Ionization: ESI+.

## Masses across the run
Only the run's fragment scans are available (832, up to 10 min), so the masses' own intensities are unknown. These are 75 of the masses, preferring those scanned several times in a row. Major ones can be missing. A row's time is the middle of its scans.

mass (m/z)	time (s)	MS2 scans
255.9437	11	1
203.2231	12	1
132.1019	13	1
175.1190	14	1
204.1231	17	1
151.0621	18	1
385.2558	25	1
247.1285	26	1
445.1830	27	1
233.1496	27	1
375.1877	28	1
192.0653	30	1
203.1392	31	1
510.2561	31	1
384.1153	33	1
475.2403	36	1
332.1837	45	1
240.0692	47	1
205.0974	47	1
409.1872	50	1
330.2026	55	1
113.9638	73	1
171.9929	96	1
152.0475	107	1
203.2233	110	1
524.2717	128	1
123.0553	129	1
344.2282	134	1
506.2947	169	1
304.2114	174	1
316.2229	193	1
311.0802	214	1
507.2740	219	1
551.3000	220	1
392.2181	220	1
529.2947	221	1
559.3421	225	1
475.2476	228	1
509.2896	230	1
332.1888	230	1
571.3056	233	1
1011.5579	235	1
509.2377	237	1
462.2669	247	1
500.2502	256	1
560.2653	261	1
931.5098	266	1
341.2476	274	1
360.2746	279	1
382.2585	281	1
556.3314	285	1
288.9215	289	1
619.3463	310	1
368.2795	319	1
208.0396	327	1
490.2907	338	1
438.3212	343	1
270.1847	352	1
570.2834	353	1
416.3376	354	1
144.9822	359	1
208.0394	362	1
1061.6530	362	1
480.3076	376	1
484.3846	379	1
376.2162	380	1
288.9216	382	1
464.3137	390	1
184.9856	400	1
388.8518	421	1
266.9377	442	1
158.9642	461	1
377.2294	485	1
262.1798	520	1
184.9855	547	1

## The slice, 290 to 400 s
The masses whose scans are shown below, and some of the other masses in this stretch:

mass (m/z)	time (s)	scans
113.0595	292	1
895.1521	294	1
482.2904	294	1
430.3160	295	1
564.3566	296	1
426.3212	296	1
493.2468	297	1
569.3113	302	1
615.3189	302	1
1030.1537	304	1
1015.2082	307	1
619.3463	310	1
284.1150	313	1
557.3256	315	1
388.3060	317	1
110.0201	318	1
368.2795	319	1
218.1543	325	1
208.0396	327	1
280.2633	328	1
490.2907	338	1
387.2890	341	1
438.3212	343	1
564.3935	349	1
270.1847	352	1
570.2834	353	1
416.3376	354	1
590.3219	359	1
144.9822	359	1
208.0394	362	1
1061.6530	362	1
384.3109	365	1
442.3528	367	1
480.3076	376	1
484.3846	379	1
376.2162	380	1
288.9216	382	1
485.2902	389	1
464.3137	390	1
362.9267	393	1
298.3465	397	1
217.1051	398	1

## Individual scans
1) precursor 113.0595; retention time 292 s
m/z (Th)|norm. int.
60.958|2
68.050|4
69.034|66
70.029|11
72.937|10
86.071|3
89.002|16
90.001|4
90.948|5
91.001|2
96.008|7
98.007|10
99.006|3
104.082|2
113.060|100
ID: Tentatively (Hydroxyethyl)methacrylate, C=C(C)C(=O)OCCO (C6H10O3, [M+H-H2O]+). This scan alone may not settle the call. (p = 0.66).
Peak assignments:
- m/z 113.060 C6H9O2+ (precursor)
- m/z 69.034 C4H5O+ (C2H4O lost)
Possible structures for C6H10O3 [M+H-H2O]+ (probability):
- (Hydroxyethyl)methacrylate, C=C(C)C(=O)OCCO 0.66
- not listed 0.34

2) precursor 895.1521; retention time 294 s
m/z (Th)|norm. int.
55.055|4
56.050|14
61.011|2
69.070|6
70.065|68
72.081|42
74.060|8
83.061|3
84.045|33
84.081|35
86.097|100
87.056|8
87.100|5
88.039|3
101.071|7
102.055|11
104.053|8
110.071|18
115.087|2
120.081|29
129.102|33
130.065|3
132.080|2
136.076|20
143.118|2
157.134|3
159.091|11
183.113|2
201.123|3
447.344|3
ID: By mass alone: 159.091 C10H11N2+, 136.076 C8H10NO+, 129.102 C6H13N2O+, 120.081 C8H10N+, 110.071 C5H8N3+, 102.055 C4H8NO2+, 101.071 C4H9N2O+, 87.056 C3H7N2O+, 86.097 C5H12N+, 84.081 C5H10N+, 84.045 C4H6NO+, 74.060 C3H8NO+, 72.081 C4H10N+, 70.065 C4H8N+, 69.070 C5H9+, 56.050 C3H6N+.

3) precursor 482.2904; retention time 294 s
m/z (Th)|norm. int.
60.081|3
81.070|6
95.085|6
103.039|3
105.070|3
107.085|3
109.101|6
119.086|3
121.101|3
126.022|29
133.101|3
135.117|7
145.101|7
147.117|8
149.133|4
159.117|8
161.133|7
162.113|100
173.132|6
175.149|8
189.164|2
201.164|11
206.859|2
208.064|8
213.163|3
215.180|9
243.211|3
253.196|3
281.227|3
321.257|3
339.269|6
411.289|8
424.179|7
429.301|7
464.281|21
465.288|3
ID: Precursor loses H2O to 464.281. By mass alone: 173.132 C13H17+, 162.113 C7H16NO3+, 161.133 C12H17+, 159.117 C12H15+, 147.117 C11H15+, 145.101 C11H13+, 135.117 C10H15+, 109.101 C8H13+, 95.085 C7H11+, 81.070 C6H9+.

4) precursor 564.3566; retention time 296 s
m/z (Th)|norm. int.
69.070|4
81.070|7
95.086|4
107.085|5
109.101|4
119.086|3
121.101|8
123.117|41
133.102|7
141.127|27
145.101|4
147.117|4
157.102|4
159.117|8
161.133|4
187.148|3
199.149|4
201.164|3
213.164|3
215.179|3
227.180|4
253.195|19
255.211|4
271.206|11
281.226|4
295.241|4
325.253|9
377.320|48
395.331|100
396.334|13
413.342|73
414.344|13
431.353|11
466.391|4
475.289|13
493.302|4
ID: Ion C28H54NO8S+, likely [M+NH4]+ of C28H50O8S; structure open.

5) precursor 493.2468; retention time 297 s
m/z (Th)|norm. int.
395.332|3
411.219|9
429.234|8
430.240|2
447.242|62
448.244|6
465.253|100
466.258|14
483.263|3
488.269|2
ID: Precursor loses CO to 465.253, CH2O2 to 447.242.

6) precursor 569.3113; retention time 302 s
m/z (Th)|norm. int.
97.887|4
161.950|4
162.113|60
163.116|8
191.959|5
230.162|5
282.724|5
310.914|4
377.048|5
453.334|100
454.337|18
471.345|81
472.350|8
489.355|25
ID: Ion C28H50NaO8S+, likely [M+Na]+ of C28H50O8S; structure open.

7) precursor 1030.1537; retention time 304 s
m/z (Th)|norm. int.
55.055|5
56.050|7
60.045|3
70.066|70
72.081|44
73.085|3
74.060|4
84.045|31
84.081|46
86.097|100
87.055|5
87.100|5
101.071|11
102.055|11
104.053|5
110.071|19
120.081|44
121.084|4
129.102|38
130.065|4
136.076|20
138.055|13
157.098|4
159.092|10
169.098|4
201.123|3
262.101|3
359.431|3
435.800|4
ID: By mass alone: 159.092 C10H11N2+, 138.055 C7H8NO2+, 136.076 C8H10NO+, 129.102 C6H13N2O+, 120.081 C8H10N+, 110.071 C5H8N3+, 102.055 C4H8NO2+, 101.071 C4H9N2O+, 86.097 C5H12N+, 84.081 C5H10N+, 84.045 C4H6NO+, 72.081 C4H10N+, 70.066 C4H8N+, 56.050 C3H6N+, 55.055 C4H7+.

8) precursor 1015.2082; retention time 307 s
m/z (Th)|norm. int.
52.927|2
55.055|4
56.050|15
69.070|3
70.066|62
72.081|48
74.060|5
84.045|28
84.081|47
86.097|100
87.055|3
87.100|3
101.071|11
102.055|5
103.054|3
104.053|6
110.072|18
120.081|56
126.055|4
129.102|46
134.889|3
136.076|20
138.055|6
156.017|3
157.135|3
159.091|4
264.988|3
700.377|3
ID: By mass alone: 138.055 C7H8NO2+, 136.076 C8H10NO+, 129.102 C6H13N2O+, 120.081 C8H10N+, 110.072 C5H8N3+, 102.055 C4H8NO2+, 101.071 C4H9N2O+, 86.097 C5H12N+, 84.081 C5H10N+, 84.045 C4H6NO+, 74.060 C3H8NO+, 72.081 C4H10N+, 70.066 C4H8N+, 56.050 C3H6N+.

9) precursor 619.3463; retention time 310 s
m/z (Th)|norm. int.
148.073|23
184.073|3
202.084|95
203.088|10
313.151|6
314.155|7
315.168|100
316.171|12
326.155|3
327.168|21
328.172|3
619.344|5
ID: Likely Stercobilinogen, CCC1C(=O)NC(Cc2[nH]c(Cc3[nH]c(CC4NC(=O)C(C)C4CC)c(C)c3CCC(=O)O)c(CCC(=O)O)c2C)C1C (C33H48N4O6, [M+Na]+). (p = 0.77).
Peak assignments:
- m/z 619.344 C33H48N4NaO6+ (precursor)
- m/z 314.155 C22H20NO+
- m/z 202.084 C10H13NNaO2+
- m/z 148.073 C7H11NNaO+
Possible structures for C33H48N4O6 [M+Na]+ (probability):
- Stercobilinogen, CCC1C(=O)NC(Cc2[nH]c(Cc3[nH]c(CC4NC(=O)C(C)C4CC)c(C)c3CCC(=O)O)c(CCC(=O)O)c2C)C1C 0.77
- not listed 0.23

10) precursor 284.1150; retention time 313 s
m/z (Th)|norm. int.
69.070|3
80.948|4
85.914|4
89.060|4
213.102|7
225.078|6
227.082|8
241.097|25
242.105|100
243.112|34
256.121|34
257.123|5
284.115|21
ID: Precursor loses CO to 256.121, C2H2O to 242.105.

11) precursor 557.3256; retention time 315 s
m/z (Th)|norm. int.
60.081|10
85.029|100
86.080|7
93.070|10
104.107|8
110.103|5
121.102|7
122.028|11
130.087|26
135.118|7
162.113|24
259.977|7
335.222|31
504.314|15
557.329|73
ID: Tentative formulas, best first: C28H49N2O7S+, score 0.10. By mass alone: 162.113 C7H16NO3+, 135.118 C10H15+, 130.087 C6H12NO2+, 104.107 C5H14NO+, 93.070 C7H9+, 85.029 C4H5O2+, 60.081 C3H10N+.

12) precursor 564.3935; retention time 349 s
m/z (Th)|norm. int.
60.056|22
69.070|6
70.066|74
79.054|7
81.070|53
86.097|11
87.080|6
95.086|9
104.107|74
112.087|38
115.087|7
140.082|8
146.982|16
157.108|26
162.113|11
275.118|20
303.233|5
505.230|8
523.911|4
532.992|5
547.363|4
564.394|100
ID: Ion formula probably C30H54N5O3S+. (p = 0.60).
Peak assignments:
- m/z 564.394 C30H54N5O3S+ (precursor)
- m/z 303.233 C20H31O2+
- m/z 162.113 C7H16NO3+
- m/z 157.108 C6H13N4O+
- m/z 140.082 C6H10N3O+
- m/z 115.087 C5H11N2O+
- m/z 112.087 C5H10N3+
- m/z 104.107 C5H14NO+
- m/z 95.086 C7H11+
- m/z 86.097 C5H12N+
- m/z 81.070 C6H9+
- m/z 79.054 C6H7+
- m/z 70.066 C4H8N+
- m/z 69.070 C5H9+
Possible structures for C30H53N5O3S [M+H]+ (probability):
- COC(=O)C(CSCC=C(C)CCC=C(C)CCC=C(C)CCC=C(C)C)NC(=O)C(N)CCCN=C(N)N (in silico) 0.18
- not listed 0.82

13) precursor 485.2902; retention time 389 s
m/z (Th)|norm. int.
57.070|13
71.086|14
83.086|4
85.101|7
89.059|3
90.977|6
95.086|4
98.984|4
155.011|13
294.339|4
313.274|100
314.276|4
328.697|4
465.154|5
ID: Tentatively the lipid LPG 16:0 (C22H45O9P, [M+H]+). (p = 0.65).
Peak assignments:
- m/z 313.274 C19H37O3+ (C3H9O6P lost)
- m/z 155.011 C3H8O5P+
- m/z 95.086 C7H11+
- m/z 85.101 C6H13+
- m/z 71.086 C5H11+
- m/z 57.070 C4H9+

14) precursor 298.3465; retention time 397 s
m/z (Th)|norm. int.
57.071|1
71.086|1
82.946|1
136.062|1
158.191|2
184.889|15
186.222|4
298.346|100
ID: Ion formula probably C20H44N+. This scan alone may not settle the call.

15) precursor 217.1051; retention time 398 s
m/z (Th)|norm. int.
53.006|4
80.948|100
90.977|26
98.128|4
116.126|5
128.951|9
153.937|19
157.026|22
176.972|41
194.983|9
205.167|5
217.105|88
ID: Likely inorganic or metal-containing ion. (p = 0.80)

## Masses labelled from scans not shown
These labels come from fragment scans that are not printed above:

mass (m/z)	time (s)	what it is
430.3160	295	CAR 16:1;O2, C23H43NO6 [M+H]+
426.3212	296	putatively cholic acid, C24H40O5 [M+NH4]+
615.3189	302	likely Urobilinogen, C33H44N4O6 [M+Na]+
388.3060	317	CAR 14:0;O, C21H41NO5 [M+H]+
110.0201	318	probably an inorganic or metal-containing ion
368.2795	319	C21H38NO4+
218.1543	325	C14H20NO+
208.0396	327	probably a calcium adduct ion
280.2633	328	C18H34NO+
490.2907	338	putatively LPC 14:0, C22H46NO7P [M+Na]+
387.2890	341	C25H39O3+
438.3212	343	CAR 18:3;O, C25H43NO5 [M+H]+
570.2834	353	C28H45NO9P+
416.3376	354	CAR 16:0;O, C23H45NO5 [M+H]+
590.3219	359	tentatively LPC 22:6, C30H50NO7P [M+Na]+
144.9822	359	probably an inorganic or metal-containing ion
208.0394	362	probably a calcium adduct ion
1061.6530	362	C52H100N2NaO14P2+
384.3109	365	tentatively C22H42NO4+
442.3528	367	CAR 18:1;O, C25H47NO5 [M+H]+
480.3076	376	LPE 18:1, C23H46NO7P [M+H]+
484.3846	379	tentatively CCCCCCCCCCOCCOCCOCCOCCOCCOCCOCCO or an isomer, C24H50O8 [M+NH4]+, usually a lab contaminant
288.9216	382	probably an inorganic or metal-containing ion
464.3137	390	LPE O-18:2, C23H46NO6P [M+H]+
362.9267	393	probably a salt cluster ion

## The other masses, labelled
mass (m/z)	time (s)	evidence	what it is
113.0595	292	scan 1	tentatively (Hydroxyethyl)methacrylate, C6H10O3 [M+H-H2O]+, usually a lab contaminant
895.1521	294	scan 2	unknown
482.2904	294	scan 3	unknown
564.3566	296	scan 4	probably C28H50O8S [M+NH4]+
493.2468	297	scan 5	unknown
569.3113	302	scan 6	probably C28H50O8S [M+Na]+
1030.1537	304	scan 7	unknown
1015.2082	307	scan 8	unknown
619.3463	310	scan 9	likely Stercobilinogen, C33H48N4O6 [M+Na]+
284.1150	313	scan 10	unknown
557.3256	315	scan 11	unknown
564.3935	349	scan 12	tentatively C30H54N5O3S+
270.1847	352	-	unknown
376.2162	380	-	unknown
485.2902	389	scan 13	tentatively LPG 16:0, C22H45O9P [M+H]+
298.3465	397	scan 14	tentatively C20H44N+
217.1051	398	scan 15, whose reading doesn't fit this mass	unknown